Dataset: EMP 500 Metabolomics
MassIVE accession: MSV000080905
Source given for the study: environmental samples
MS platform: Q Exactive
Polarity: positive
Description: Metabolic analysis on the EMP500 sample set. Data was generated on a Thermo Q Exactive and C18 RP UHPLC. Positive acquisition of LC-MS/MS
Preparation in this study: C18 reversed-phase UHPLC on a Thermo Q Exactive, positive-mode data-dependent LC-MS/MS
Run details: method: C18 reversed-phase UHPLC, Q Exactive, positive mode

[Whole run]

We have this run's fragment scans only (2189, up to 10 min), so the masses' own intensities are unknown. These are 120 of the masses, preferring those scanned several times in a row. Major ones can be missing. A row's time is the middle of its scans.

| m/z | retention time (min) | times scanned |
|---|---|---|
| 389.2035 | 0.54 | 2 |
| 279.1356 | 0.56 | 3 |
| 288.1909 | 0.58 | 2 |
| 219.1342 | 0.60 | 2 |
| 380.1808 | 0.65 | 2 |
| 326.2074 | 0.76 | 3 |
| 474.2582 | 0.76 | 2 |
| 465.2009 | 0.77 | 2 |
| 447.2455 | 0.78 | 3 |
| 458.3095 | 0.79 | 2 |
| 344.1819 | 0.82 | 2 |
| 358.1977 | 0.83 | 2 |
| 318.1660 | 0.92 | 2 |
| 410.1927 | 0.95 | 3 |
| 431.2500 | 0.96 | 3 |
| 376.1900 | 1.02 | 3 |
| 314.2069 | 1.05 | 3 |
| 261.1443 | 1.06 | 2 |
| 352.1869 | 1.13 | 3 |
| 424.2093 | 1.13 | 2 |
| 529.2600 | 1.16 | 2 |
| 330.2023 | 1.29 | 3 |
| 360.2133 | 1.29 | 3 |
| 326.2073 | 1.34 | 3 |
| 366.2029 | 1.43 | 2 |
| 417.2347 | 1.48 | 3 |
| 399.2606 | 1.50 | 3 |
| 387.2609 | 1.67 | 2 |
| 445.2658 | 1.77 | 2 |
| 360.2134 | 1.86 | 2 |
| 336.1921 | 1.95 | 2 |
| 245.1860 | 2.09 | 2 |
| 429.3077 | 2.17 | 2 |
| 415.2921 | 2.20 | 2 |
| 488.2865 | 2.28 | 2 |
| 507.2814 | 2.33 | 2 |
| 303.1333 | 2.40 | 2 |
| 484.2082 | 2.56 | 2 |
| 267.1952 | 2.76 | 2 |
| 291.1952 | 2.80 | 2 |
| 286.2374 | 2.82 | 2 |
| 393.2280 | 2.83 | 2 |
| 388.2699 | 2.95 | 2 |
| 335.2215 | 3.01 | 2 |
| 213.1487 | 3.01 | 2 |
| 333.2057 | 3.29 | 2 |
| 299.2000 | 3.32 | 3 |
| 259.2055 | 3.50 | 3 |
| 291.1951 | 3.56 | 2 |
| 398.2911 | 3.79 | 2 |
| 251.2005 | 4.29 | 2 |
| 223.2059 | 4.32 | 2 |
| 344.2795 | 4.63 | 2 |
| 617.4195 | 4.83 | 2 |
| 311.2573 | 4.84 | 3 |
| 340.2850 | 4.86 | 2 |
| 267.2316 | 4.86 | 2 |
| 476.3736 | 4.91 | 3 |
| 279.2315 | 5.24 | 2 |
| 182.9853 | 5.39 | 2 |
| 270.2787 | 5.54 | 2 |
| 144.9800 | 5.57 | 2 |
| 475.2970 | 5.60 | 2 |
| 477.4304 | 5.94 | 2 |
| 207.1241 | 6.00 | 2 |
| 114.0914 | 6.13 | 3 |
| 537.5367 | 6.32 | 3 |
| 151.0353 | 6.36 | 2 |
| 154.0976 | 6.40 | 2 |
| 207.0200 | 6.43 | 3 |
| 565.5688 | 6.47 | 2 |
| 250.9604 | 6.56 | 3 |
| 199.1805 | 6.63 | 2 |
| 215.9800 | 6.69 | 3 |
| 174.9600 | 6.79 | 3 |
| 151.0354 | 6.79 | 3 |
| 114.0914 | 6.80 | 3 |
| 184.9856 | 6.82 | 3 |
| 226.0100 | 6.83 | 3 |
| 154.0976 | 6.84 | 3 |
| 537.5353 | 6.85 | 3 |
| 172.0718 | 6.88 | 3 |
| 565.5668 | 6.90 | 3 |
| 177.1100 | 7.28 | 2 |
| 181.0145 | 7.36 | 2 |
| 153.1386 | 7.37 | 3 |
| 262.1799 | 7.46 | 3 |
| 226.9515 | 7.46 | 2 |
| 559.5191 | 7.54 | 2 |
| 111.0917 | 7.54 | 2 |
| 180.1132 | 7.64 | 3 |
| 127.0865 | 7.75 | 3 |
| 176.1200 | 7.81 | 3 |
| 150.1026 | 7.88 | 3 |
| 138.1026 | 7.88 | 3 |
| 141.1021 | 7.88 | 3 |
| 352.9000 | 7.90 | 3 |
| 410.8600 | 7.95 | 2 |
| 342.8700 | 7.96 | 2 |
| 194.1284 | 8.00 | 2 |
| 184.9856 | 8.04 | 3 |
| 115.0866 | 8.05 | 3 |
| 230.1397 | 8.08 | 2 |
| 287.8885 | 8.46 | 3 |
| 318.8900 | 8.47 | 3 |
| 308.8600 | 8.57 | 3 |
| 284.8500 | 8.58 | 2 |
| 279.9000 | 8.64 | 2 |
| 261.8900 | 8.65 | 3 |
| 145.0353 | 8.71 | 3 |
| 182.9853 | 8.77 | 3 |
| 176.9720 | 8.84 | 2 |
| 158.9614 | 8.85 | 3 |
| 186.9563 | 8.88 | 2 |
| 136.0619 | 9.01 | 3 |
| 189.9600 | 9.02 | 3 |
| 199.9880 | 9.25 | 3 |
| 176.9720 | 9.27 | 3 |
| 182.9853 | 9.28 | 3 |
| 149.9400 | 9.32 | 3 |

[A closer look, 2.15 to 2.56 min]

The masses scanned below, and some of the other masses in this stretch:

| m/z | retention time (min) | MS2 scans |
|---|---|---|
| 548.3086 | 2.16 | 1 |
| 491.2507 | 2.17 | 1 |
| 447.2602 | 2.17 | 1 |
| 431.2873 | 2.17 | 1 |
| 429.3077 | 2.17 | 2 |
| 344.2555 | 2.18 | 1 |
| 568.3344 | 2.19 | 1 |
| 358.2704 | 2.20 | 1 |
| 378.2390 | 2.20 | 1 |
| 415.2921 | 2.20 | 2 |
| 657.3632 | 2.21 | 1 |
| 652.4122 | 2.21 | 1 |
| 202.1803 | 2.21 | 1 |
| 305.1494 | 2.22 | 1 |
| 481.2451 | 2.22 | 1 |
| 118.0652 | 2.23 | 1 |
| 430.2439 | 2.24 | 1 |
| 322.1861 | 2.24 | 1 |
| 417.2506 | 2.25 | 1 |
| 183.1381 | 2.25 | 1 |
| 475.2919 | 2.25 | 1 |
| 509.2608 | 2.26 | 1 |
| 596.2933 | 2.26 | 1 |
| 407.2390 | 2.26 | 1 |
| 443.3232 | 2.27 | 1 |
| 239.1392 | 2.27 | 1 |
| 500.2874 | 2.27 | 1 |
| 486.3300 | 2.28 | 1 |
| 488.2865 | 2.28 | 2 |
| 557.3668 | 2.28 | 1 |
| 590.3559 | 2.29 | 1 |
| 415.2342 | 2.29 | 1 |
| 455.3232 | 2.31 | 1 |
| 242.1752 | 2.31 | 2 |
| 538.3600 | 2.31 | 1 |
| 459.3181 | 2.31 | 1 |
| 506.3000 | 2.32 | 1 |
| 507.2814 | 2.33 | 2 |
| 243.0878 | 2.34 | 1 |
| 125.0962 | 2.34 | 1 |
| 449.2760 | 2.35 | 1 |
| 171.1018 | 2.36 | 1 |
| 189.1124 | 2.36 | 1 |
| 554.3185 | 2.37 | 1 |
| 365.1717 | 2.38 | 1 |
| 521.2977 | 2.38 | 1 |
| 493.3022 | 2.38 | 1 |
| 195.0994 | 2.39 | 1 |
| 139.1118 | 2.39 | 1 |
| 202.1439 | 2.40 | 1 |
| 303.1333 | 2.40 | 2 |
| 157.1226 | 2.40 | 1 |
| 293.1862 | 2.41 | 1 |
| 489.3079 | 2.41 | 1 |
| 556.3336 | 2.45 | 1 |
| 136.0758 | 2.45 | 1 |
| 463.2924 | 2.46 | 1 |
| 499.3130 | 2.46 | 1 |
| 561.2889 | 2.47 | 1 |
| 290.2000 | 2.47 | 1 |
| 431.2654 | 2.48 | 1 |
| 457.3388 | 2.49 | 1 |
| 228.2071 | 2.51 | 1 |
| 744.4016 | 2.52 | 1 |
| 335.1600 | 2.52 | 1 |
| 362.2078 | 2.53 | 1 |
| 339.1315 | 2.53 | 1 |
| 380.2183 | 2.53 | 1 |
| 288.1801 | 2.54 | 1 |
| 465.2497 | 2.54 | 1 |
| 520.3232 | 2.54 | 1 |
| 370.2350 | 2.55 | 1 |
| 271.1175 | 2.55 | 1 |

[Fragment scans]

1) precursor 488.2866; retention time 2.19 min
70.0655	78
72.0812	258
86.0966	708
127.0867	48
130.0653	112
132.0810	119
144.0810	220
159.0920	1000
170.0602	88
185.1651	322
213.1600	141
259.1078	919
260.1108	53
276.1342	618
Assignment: Likely formula C25H37N5O5 ([M+H]+, ion C25H38N5O5+). Likely class: Polypeptides.
Peak formulas, by exact mass: 276.1342 C14H18N3O3+; 259.1078 C14H15N2O3+; 213.1600 C11H21N2O2+; 185.1651 C10H21N2O+; 170.0602 C11H8NO+; 159.0920 C10H11N2+; 144.0810 C10H10N+; 132.0810 C9H10N+; 130.0653 C9H8N+; 127.0867 C6H11N2O+; 86.0966 C5H12N+; 72.0812 C4H10N+; 70.0655 C4H8N+

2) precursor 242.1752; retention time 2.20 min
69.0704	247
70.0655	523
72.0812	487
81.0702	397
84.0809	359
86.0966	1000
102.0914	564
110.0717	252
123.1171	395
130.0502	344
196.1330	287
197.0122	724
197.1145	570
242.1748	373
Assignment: Tentative composition C13H24NO3+.
Peak formulas, by exact mass: 242.1748 C13H24NO3+ precursor; 196.1330 C11H18NO2+; 130.0502 C5H8NO3+; 123.1171 C9H15+; 102.0914 C5H12NO+; 86.0966 C5H12N+; 84.0809 C5H10N+; 81.0702 C6H9+; 72.0812 C4H10N+; 70.0655 C4H8N+; 69.0704 C5H9+

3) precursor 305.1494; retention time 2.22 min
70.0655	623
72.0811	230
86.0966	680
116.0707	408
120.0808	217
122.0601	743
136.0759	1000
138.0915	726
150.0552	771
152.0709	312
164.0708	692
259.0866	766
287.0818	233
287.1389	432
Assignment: The ion is C16H21N2O4+.
Peak formulas, by exact mass: 287.1389 C16H19N2O3+; 164.0708 C9H10NO2+; 152.0709 C8H10NO2+; 150.0552 C8H8NO2+; 138.0915 C8H12NO+; 136.0759 C8H10NO+; 122.0601 C7H8NO+; 120.0808 C8H10N+; 116.0707 C5H10NO2+; 86.0966 C5H12N+; 72.0811 C4H10N+; 70.0655 C4H8N+

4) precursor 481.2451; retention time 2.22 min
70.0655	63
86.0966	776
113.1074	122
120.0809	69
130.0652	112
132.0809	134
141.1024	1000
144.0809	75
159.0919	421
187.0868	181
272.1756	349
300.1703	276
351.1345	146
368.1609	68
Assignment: [M+H]+ of C26H32N4O5; a weak lead is CCC(C)C(N)C(=O)NC(Cc1c[nH]c2ccccc12)C(=O)NC(Cc1ccc(O)cc1)C(=O)O or something close to it. Likely class: Polypeptides.
Candidates for C26H32N4O5 [M+H]+, with the chance of each: CCC(C)C(N)C(=O)NC(Cc1c[nH]c2ccccc12)C(=O)NC(Cc1ccc(O)cc1)C(=O)O, p=0.33; CC(C)CC(N)C(=O)NC(Cc1c[nH]c2ccccc12)C(=O)NC(Cc1ccc(O)cc1)C(=O)O, p=0.11; none of these, p=0.56
Peak formulas, by exact mass: 368.1609 C20H22N3O4+; 351.1345 C20H19N2O4+; 300.1703 C17H22N3O2+; 272.1756 C16H22N3O+; 187.0868 C11H11N2O+; 159.0919 C10H11N2+; 144.0809 C10H10N+; 141.1024 C7H13N2O+; 132.0809 C9H10N+; 130.0652 C9H8N+; 120.0809 C8H10N+; 113.1074 C6H13N2+; 86.0966 C5H12N+; 70.0655 C4H8N+

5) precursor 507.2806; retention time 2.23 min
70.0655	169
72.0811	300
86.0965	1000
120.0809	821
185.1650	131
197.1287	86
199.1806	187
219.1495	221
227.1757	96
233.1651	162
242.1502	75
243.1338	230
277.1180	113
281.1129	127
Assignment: Likely formula C25H38N4O7 ([M+H]+, ion C25H39N4O7+).
Peak formulas, by exact mass: 281.1129 C13H17N2O5+; 277.1180 C14H17N2O4+; 243.1338 C11H19N2O4+; 242.1502 C11H20N3O3+; 233.1651 C14H21N2O+; 227.1757 C12H23N2O2+; 219.1495 C13H19N2O+; 199.1806 C11H23N2O+; 197.1287 C10H17N2O2+; 185.1650 C10H21N2O+; 120.0809 C8H10N+; 86.0965 C5H12N+; 72.0811 C4H10N+; 70.0655 C4H8N+

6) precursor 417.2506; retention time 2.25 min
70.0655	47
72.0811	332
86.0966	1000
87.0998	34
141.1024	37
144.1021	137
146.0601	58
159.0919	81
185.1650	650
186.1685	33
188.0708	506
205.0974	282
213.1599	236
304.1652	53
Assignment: [M+H]+ of C22H32N4O4; a weak lead is CCC(C)C(N)C(=O)NC(C(=O)NC(Cc1c[nH]c2ccccc12)C(=O)O)C(C)C or something close to it. Likely class: Polypeptides.
Candidates for C22H32N4O4 [M+H]+, with the chance of each: CCC(C)C(N)C(=O)NC(C(=O)NC(Cc1c[nH]c2ccccc12)C(=O)O)C(C)C, p=0.15; CCC(C)C(NC(=O)C(N)C(C)C)C(=O)NC(Cc1c[nH]c2ccccc12)C(=O)O, p=0.08; CC(C)CC(N)C(=O)NC(C(=O)NC(Cc1c[nH]c2ccccc12)C(=O)O)C(C)C, p=0.08; none of these, p=0.69
Peak formulas, by exact mass: 304.1652 C16H22N3O3+; 213.1599 C11H21N2O2+; 205.0974 C11H13N2O2+; 188.0708 C11H10NO2+; 185.1650 C10H21N2O+; 159.0919 C10H11N2+; 146.0601 C9H8NO+; 144.1021 C7H14NO2+; 86.0966 C5H12N+; 72.0811 C4H10N+; 70.0655 C4H8N+

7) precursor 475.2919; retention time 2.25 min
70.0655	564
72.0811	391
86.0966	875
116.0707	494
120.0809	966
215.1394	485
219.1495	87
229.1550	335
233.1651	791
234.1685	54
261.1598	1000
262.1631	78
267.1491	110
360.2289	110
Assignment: Likely formula C25H38N4O5 ([M+H]+, ion C25H39N4O5+).
Peak formulas, by exact mass: 360.2289 C20H30N3O3+; 267.1491 C17H19N2O+; 261.1598 C15H21N2O2+; 233.1651 C14H21N2O+; 229.1550 C11H21N2O3+; 219.1495 C13H19N2O+; 215.1394 C10H19N2O3+; 120.0809 C8H10N+; 116.0707 C5H10NO2+; 86.0966 C5H12N+; 72.0811 C4H10N+; 70.0655 C4H8N+

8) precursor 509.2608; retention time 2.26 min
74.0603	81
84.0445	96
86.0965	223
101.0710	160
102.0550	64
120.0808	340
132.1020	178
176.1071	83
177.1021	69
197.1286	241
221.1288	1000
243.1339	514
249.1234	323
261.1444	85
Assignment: Likely formula C24H36N4O8 ([M+H]+, ion C24H37N4O8+).
Candidates for C24H36N4O8 [M+H]+, with the chance of each: CC(C)CC(NC(=O)C(CCC(=O)O)NC(=O)C(Cc1ccccc1)NC(=O)C(N)C(C)O)C(=O)O (in silico), p=0.13; CCC(C)C(NC(=O)C(CCC(=O)O)NC(=O)C(Cc1ccccc1)NC(=O)C(N)C(C)O)C(=O)O (in silico), p=0.06; none of these, p=0.81
Peak formulas, by exact mass: 261.1444 C11H21N2O5+; 249.1234 C13H17N2O3+; 243.1339 C11H19N2O4+; 221.1288 C12H17N2O2+; 197.1286 C10H17N2O2+; 177.1021 C10H13N2O+; 176.1071 C11H14NO+; 132.1020 C6H14NO2+; 120.0808 C8H10N+; 102.0550 C4H8NO2+; 101.0710 C4H9N2O+; 86.0965 C5H12N+; 84.0445 C4H6NO+; 74.0603 C3H8NO+

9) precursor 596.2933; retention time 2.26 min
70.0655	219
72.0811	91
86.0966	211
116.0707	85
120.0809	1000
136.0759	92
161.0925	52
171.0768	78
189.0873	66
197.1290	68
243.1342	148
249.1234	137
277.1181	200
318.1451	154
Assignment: Tentative composition C27H42N5O10+.
Candidates for C27H41N5O10 [M+H]+, with the chance of each: CCC(C)C(N)C(=O)NC(CCC(=O)O)C(=O)NC(Cc1ccccc1)C(=O)NC(C(=O)NC(CO)C(=O)O)C(C)O (in silico), p=0.05; CC(C)CC(NC(=O)C(NC(=O)C(CCC(=O)O)NC(=O)C(N)Cc1ccccc1)C(C)O)C(=O)NC(CO)C(=O)O, p=0.05; none of these, p=0.90
Peak formulas, by exact mass: 318.1451 C16H20N3O4+; 277.1181 C14H17N2O4+; 249.1234 C13H17N2O3+; 243.1342 C11H19N2O4+; 197.1290 C10H17N2O2+; 189.0873 C7H13N2O4+; 171.0768 C7H11N2O3+; 161.0925 C6H13N2O3+; 136.0759 C8H10NO+; 120.0809 C8H10N+; 116.0707 C5H10NO2+; 86.0966 C5H12N+; 72.0811 C4H10N+; 70.0655 C4H8N+

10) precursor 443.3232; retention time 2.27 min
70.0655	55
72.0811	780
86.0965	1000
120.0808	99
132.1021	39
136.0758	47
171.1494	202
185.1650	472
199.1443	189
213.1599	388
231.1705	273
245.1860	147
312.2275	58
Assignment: Likely formula C22H42N4O5 ([M+H]+, ion C22H43N4O5+).
Peak formulas, by exact mass: 312.2275 C16H30N3O3+; 245.1860 C12H25N2O3+; 231.1705 C11H23N2O3+; 213.1599 C11H21N2O2+; 199.1443 C10H19N2O2+; 185.1650 C10H21N2O+; 171.1494 C9H19N2O+; 136.0758 C8H10NO+; 120.0808 C8H10N+; 86.0965 C5H12N+; 72.0811 C4H10N+; 70.0655 C4H8N+

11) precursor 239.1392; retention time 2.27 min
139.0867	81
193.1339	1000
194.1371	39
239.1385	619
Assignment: The ion is C12H19N2O3+.
Peak formulas, by exact mass: 239.1385 C12H19N2O3+ precursor; 193.1339 C11H17N2O+; 139.0867 C7H11N2O+

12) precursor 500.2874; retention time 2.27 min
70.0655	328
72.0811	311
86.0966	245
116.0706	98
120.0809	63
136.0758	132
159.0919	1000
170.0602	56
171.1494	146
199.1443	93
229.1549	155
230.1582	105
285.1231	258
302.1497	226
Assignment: Likely formula C26H37N5O5 ([M+H]+, ion C26H38N5O5+).
Candidates for C26H37N5O5 [M+H]+, with the chance of each: CC(C)C(N)C(=O)NC(C(=O)NC(Cc1c[nH]c2ccccc12)C(=O)N1CCCC1C(=O)O)C(C)C (in silico), p=0.15; none of these, p=0.85
Peak formulas, by exact mass: 302.1497 C16H20N3O3+; 285.1231 C16H17N2O3+; 229.1549 C11H21N2O3+; 199.1443 C10H19N2O2+; 171.1494 C9H19N2O+; 170.0602 C11H8NO+; 159.0919 C10H11N2+; 136.0758 C8H10NO+; 120.0809 C8H10N+; 116.0706 C5H10NO2+; 86.0966 C5H12N+; 72.0811 C4H10N+; 70.0655 C4H8N+

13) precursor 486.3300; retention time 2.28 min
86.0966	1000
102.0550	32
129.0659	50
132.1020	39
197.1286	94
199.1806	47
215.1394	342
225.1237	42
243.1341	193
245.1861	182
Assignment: The ion is C23H44N5O6+.
Peak formulas, by exact mass: 245.1861 C12H25N2O3+; 243.1341 C11H19N2O4+; 225.1237 C11H17N2O3+; 215.1394 C10H19N2O3+; 199.1806 C11H23N2O+; 197.1286 C10H17N2O2+; 129.0659 C5H9N2O2+; 86.0966 C5H12N+

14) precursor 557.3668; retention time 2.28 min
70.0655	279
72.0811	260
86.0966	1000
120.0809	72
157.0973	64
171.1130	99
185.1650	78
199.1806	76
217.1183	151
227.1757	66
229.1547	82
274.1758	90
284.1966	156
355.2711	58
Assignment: By mass alone: 120.0809 C8H10N+, 86.0966 C5H12N+, 72.0811 C4H10N+, 70.0655 C4H8N+.

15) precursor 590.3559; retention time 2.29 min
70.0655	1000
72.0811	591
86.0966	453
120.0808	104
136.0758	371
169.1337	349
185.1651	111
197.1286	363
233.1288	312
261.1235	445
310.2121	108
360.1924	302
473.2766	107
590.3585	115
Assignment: Likely formula C30H47N5O7 ([M+H]+, ion C30H48N5O7+).
Candidates for C30H47N5O7 [M+H]+, with the chance of each: CC(C)CC(N)C(=O)NC(C(=O)NC(C(=O)NC(Cc1ccc(O)cc1)C(=O)N1CCCC1C(=O)O)C(C)C)C(C)C, p=0.10; CCC(C)C(NC(=O)C(N)C(C)C)C(=O)NC(Cc1ccc(O)cc1)C(=O)N1CCCC1C(=O)NC(C(=O)O)C(C)C (in silico), p=0.04; CC(C)CC(N)C(=O)NC(C(=O)N1CCCC1C(=O)NC(Cc1ccc(O)cc1)C(=O)NC(C(=O)O)C(C)C)C(C)C (in silico), p=0.04; none of these, p=0.82
Peak formulas, by exact mass: 590.3585 C30H48N5O7+ precursor; 473.2766 C25H37N4O5+; 360.1924 C19H26N3O4+; 310.2121 C16H28N3O3+; 261.1235 C14H17N2O3+; 233.1288 C13H17N2O2+; 197.1286 C10H17N2O2+; 185.1651 C10H21N2O+; 169.1337 C9H17N2O+; 136.0758 C8H10NO+; 120.0808 C8H10N+; 86.0966 C5H12N+; 72.0811 C4H10N+; 70.0655 C4H8N+

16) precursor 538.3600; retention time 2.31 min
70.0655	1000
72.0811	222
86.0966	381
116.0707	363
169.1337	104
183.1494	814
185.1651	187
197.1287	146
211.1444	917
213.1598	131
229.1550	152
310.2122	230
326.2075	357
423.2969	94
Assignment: [M+H]+ of C27H47N5O6; a weak lead is CCC(C)C(NC(=O)C1CCCN1C(=O)C(CC(C)C)NC(=O)C(N)C(C)C)C(=O)N1CCCC1C(=O)O or something close to it. Likely class: Polypeptides.
Peak formulas, by exact mass: 423.2969 C22H39N4O4+; 326.2075 C16H28N3O4+; 310.2122 C16H28N3O3+; 229.1550 C11H21N2O3+; 213.1598 C11H21N2O2+; 211.1444 C11H19N2O2+; 197.1287 C10H17N2O2+; 185.1651 C10H21N2O+; 183.1494 C10H19N2O+; 169.1337 C9H17N2O+; 116.0707 C5H10NO2+; 86.0966 C5H12N+; 72.0811 C4H10N+; 70.0655 C4H8N+

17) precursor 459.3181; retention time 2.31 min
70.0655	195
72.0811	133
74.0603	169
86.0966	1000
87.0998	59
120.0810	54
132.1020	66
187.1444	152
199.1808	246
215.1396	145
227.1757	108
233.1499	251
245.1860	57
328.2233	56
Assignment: Likely formula C22H42N4O6 ([M+H]+, ion C22H43N4O6+). Likely class: Polypeptides.
Peak formulas, by exact mass: 328.2233 C16H30N3O4+; 245.1860 C12H25N2O3+; 233.1499 C10H21N2O4+; 227.1757 C12H23N2O2+; 215.1396 C10H19N2O3+; 199.1808 C11H23N2O+; 187.1444 C9H19N2O2+; 132.1020 C6H14NO2+; 120.0810 C8H10N+; 86.0966 C5H12N+; 74.0603 C3H8NO+; 72.0811 C4H10N+; 70.0655 C4H8N+

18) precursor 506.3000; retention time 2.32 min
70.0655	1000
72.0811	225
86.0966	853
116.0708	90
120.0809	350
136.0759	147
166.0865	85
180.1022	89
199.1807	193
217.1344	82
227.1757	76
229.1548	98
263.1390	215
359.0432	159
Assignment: Tentative composition C25H40N5O6+.
Peak formulas, by exact mass: 263.1390 C14H19N2O3+; 229.1548 C11H21N2O3+; 227.1757 C12H23N2O2+; 217.1344 C13H17N2O+; 199.1807 C11H23N2O+; 180.1022 C10H14NO2+; 166.0865 C9H12NO2+; 136.0759 C8H10NO+; 120.0809 C8H10N+; 116.0708 C5H10NO2+; 86.0966 C5H12N+; 72.0811 C4H10N+; 70.0655 C4H8N+

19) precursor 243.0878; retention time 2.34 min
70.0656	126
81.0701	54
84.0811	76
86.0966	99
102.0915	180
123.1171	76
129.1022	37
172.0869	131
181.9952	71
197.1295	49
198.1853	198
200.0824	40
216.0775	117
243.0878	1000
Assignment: Tentative composition C12H11N4O2+.

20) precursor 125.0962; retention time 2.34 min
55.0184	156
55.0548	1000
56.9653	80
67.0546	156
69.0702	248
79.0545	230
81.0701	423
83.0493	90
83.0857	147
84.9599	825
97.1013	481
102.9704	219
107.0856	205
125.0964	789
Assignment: Likely formula C8H12O ([M+H]+, ion C8H13O+).
Peak formulas, by exact mass: 125.0964 C8H13O+ precursor; 107.0856 C8H11+; 97.1013 C7H13+; 83.0857 C6H11+; 83.0493 C5H7O+; 81.0701 C6H9+; 79.0545 C6H7+; 69.0702 C5H9+; 67.0546 C5H7+; 55.0548 C4H7+; 55.0184 C3H3O+

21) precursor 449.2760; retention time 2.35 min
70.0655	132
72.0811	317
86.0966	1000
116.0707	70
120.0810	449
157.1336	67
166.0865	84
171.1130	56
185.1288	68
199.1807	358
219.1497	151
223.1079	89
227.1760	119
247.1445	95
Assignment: Likely formula C23H36N4O5 ([M+H]+, ion C23H37N4O5+).
Peak formulas, by exact mass: 247.1445 C14H19N2O2+; 227.1760 C12H23N2O2+; 223.1079 C11H15N2O3+; 219.1497 C13H19N2O+; 199.1807 C11H23N2O+; 185.1288 C9H17N2O2+; 171.1130 C8H15N2O2+; 166.0865 C9H12NO2+; 157.1336 C8H17N2O+; 120.0810 C8H10N+; 116.0707 C5H10NO2+; 86.0966 C5H12N+; 72.0811 C4H10N+; 70.0655 C4H8N+

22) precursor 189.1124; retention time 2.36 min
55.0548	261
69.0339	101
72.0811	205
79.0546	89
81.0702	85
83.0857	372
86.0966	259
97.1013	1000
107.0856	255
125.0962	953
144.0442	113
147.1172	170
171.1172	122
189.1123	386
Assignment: Mass differences fit CH2O2 + H2O to 125.0962. By mass alone: 97.1013 C7H13+, 86.0966 C5H12N+, 83.0857 C6H11+, 81.0702 C6H9+, 72.0811 C4H10N+, 69.0339 C4H5O+, 55.0548 C4H7+.

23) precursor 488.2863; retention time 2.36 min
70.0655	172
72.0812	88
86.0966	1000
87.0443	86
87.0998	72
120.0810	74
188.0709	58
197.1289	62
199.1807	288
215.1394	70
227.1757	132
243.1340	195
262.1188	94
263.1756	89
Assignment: Tentative composition C25H38N5O5+.
Peak formulas, by exact mass: 263.1756 C15H23N2O2+; 262.1188 C13H16N3O3+; 243.1340 C11H19N2O4+; 227.1757 C12H23N2O2+; 215.1394 C10H19N2O3+; 199.1807 C11H23N2O+; 197.1289 C10H17N2O2+; 188.0709 C11H10NO2+; 120.0810 C8H10N+; 87.0443 C4H7O2+; 86.0966 C5H12N+; 72.0812 C4H10N+; 70.0655 C4H8N+

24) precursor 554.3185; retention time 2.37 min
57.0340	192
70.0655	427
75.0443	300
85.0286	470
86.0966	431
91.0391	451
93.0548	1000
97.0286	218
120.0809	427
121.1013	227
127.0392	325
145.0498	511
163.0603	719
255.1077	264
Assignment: The ion is C25H48NO12+.
Peak formulas, by exact mass: 255.1077 C9H19O8+; 163.0603 C6H11O5+; 145.0498 C6H9O4+; 127.0392 C6H7O3+; 121.1013 C9H13+; 97.0286 C5H5O2+; 93.0548 C3H9O3+; 91.0391 C3H7O3+; 85.0286 C4H5O2+; 75.0443 C3H7O2+; 57.0340 C3H5O+

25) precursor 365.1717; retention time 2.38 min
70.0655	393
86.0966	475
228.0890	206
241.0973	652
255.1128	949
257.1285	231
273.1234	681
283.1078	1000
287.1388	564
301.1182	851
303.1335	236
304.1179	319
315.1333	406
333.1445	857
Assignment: Tentative composition C18H25N2O6+.
Candidates for C18H24N2O6 [M+H]+, with the chance of each: COCc1c(C(=O)O)[nH]c(CCN)c1-c1ccc(OC)c(OC)c1OC, p=0.31; none of these, p=0.69
Peak formulas, by exact mass: 333.1445 C17H21N2O5+; 315.1333 C17H19N2O4+; 304.1179 C16H18NO5+; 303.1335 C16H19N2O4+; 301.1182 C16H17N2O4+; 287.1388 C16H19N2O3+; 283.1078 C16H15N2O3+; 273.1234 C15H17N2O3+; 257.1285 C15H17N2O2+; 255.1128 C15H15N2O2+; 228.0890 C13H12N2O2+•; 86.0966 C5H12N+; 70.0655 C4H8N+

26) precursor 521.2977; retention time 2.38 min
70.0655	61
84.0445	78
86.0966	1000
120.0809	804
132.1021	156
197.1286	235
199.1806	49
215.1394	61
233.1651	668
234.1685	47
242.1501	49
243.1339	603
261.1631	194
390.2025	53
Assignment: Likely formula C26H40N4O7 ([M+H]+, ion C26H41N4O7+).
Peak formulas, by exact mass: 390.2025 C20H28N3O5+; 261.1631 C20H21+; 243.1339 C11H19N2O4+; 242.1501 C11H20N3O3+; 233.1651 C14H21N2O+; 215.1394 C10H19N2O3+; 199.1806 C11H23N2O+; 197.1286 C10H17N2O2+; 132.1021 C6H14NO2+; 120.0809 C8H10N+; 86.0966 C5H12N+; 84.0445 C4H6NO+; 70.0655 C4H8N+

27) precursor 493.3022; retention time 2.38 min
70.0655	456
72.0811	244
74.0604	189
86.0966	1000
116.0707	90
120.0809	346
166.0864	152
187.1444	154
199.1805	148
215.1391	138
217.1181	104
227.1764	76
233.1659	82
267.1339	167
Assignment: Likely formula C25H40N4O6 ([M+H]+, ion C25H41N4O6+).
Peak formulas, by exact mass: 267.1339 C13H19N2O4+; 233.1659 C14H21N2O+; 227.1764 C12H23N2O2+; 217.1181 C9H17N2O4+; 215.1391 C10H19N2O3+; 199.1805 C11H23N2O+; 187.1444 C9H19N2O2+; 166.0864 C9H12NO2+; 120.0809 C8H10N+; 116.0707 C5H10NO2+; 86.0966 C5H12N+; 74.0604 C3H8NO+; 72.0811 C4H10N+; 70.0655 C4H8N+

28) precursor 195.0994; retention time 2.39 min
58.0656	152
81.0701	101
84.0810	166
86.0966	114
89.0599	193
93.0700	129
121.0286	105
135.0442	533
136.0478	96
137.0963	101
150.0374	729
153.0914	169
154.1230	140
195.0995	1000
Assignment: By mass alone: 89.0599 C4H9O2+, 86.0966 C5H12N+, 84.0810 C5H10N+, 81.0701 C6H9+, 58.0656 C3H8N+.

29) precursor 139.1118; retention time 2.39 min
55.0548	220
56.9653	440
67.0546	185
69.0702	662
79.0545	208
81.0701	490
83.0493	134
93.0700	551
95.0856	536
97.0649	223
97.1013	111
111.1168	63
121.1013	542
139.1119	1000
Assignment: The ion is C9H15O+.
Peak formulas, by exact mass: 139.1119 C9H15O+ precursor; 121.1013 C9H13+; 111.1168 C8H15+; 97.1013 C7H13+; 97.0649 C6H9O+; 95.0856 C7H11+; 93.0700 C7H9+; 83.0493 C5H7O+; 81.0701 C6H9+; 79.0545 C6H7+; 69.0702 C5H9+; 67.0546 C5H7+; 55.0548 C4H7+

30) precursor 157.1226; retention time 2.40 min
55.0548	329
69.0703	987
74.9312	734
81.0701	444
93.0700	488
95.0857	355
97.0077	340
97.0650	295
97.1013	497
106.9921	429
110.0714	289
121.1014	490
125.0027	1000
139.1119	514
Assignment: Mass differences fit H2O to 139.1119, 2 H2O to 121.1014, C2H4O2 to 97.1013. By mass alone: 97.1013 C7H13+, 95.0857 C7H11+, 81.0701 C6H9+, 69.0703 C5H9+, 55.0548 C4H7+.

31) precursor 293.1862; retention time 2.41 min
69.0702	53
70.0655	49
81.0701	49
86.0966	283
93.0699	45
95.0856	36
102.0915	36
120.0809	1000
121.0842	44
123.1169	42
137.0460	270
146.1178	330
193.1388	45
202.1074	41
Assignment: Likely formula C16H24N2O3 ([M+H]+, ion C16H25N2O3+). Likely class: Carboxylic acids and derivatives. This scan alone may not settle the call.
Candidates for C16H24N2O3 [M+H]+, with the chance of each: COC(=O)C(CC(C)C)NC(=O)C(N)Cc1ccccc1, p=0.42; COC(=O)C(Cc1ccccc1)NC(=O)C(N)CC(C)C, p=0.06; CCC(C)C(NC(=O)C(N)Cc1ccccc1)C(=O)OC (in silico), p=0.03; none of these, p=0.49
Peak formulas, by exact mass: 146.1178 C7H16NO2+; 123.1169 C9H15+; 120.0809 C8H10N+; 93.0699 C7H9+; 86.0966 C5H12N+; 81.0701 C6H9+; 70.0655 C4H8N+; 69.0702 C5H9+

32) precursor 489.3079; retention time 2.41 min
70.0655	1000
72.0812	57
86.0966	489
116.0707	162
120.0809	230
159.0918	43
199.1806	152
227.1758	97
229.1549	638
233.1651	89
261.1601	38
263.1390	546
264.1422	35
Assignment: The ion is C26H41N4O5+. Likely class: Polypeptides.
Peak formulas, by exact mass: 263.1390 C14H19N2O3+; 233.1651 C14H21N2O+; 229.1549 C11H21N2O3+; 227.1758 C12H23N2O2+; 199.1806 C11H23N2O+; 159.0918 C10H11N2+; 120.0809 C8H10N+; 116.0707 C5H10NO2+; 86.0966 C5H12N+; 72.0812 C4H10N+; 70.0655 C4H8N+

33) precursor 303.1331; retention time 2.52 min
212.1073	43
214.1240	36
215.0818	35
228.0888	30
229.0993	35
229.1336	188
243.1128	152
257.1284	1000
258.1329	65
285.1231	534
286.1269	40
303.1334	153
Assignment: The ion is C16H19N2O4+.
Peak formulas, by exact mass: 303.1334 C16H19N2O4+ precursor; 285.1231 C16H17N2O3+; 257.1284 C15H17N2O2+; 243.1128 C14H15N2O2+; 229.1336 C14H17N2O+; 212.1073 C14H14NO+

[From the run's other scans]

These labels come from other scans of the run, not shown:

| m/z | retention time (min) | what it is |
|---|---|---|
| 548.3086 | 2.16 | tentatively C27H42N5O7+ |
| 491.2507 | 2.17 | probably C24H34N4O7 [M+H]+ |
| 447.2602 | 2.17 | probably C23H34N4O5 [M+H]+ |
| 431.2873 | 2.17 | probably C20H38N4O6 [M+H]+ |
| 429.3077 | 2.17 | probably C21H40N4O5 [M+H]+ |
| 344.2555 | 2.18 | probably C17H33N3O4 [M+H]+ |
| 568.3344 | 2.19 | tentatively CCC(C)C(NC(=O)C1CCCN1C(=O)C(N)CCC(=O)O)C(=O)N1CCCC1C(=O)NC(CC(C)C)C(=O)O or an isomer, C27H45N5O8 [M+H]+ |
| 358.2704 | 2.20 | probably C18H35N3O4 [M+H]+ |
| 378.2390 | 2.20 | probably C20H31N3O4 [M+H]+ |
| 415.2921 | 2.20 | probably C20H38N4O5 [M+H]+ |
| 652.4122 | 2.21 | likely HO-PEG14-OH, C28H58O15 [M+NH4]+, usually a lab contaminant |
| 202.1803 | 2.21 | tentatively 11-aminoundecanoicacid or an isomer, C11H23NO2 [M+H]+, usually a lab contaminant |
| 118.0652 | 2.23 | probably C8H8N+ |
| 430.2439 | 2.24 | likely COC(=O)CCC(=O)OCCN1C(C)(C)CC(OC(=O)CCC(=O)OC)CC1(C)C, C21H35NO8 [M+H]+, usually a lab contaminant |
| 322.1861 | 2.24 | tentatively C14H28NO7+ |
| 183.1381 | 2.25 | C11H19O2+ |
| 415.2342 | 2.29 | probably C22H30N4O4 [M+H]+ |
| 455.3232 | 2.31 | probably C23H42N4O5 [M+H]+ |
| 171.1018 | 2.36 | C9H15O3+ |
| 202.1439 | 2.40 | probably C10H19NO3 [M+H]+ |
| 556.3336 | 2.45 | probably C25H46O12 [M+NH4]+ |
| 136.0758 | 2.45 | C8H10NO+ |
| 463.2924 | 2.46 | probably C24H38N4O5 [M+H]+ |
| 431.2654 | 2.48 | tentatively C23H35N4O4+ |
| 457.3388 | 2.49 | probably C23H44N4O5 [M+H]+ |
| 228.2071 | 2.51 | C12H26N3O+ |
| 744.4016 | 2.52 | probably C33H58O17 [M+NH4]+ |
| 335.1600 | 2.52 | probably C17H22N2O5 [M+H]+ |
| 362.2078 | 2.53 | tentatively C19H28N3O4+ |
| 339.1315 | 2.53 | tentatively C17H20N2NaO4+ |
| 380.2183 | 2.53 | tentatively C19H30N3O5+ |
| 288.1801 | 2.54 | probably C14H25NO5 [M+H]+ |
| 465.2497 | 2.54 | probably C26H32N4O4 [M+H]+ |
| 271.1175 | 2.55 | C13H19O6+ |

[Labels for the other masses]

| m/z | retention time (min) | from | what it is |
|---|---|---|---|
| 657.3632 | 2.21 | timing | probably [M+Na]+ of the molecule that gives 652.4122 (likely HO-PEG14-OH), usually a lab contaminant |
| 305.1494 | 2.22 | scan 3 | C16H21N2O4+ |
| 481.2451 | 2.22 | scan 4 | tentatively CCC(C)C(N)C(=O)NC(Cc1c[nH]c2ccccc12)C(=O)NC(Cc1ccc(O)cc1)C(=O)O or an isomer, C26H32N4O5 [M+H]+ |
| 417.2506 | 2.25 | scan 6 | tentatively CCC(C)C(N)C(=O)NC(C(=O)NC(Cc1c[nH]c2ccccc12)C(=O)O)C(C)C or an isomer, C22H32N4O4 [M+H]+ |
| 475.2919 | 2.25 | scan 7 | probably C25H38N4O5 [M+H]+ |
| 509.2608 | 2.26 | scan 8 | probably C24H36N4O8 [M+H]+ |
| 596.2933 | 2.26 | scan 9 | tentatively C27H42N5O10+ |
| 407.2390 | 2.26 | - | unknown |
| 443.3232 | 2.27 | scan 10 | probably C22H42N4O5 [M+H]+ |
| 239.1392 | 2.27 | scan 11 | C12H19N2O3+ |
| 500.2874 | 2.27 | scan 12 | probably C26H37N5O5 [M+H]+ |
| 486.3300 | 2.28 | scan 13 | C23H44N5O6+ |
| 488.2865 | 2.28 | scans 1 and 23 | probably C25H37N5O5 [M+H]+ |
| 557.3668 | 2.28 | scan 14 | unknown |
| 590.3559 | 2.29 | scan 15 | probably C30H47N5O7 [M+H]+ |
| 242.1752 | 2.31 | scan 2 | tentatively C13H24NO3+ |
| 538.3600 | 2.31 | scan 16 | tentatively CCC(C)C(NC(=O)C1CCCN1C(=O)C(CC(C)C)NC(=O)C(N)C(C)C)C(=O)N1CCCC1C(=O)O or an isomer, C27H47N5O6 [M+H]+ |
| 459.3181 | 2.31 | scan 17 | probably C22H42N4O6 [M+H]+ |
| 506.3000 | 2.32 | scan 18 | tentatively C25H40N5O6+ |
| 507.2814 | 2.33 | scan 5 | probably C25H38N4O7 [M+H]+ |
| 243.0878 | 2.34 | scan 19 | tentatively C12H11N4O2+ |
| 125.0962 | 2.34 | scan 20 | probably C8H12O [M+H]+ |
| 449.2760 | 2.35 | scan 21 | probably C23H36N4O5 [M+H]+ |
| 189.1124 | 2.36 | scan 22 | unknown |
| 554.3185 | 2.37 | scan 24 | C25H48NO12+ |
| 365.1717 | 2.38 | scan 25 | tentatively C18H25N2O6+ |
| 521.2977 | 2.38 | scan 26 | probably C26H40N4O7 [M+H]+ |
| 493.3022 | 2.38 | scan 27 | probably C25H40N4O6 [M+H]+ |
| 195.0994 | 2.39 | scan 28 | unknown |
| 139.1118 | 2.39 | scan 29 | C9H15O+ |
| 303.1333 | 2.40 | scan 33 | C16H19N2O4+ |
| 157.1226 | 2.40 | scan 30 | unknown |
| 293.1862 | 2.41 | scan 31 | probably C16H24N2O3 [M+H]+ |
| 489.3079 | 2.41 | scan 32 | C26H41N4O5+ |
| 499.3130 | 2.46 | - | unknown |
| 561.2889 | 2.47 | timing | probably [M+Na]+ of the molecule that gives 556.3336 (C25H46O12) |
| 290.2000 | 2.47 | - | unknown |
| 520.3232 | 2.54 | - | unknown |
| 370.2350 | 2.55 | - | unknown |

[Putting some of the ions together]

- At 2.21 min, 2 masses probably come from one molecule, likely HO-PEG14-OH (C28H58O15), usually a lab contaminant: 652.4122 [M+NH4]+ and 657.3632 [M+Na]+.
- At 2.45 min, 2 masses probably come from one molecule, C25H46O12: 556.3336 [M+NH4]+ and 561.2889 [M+Na]+.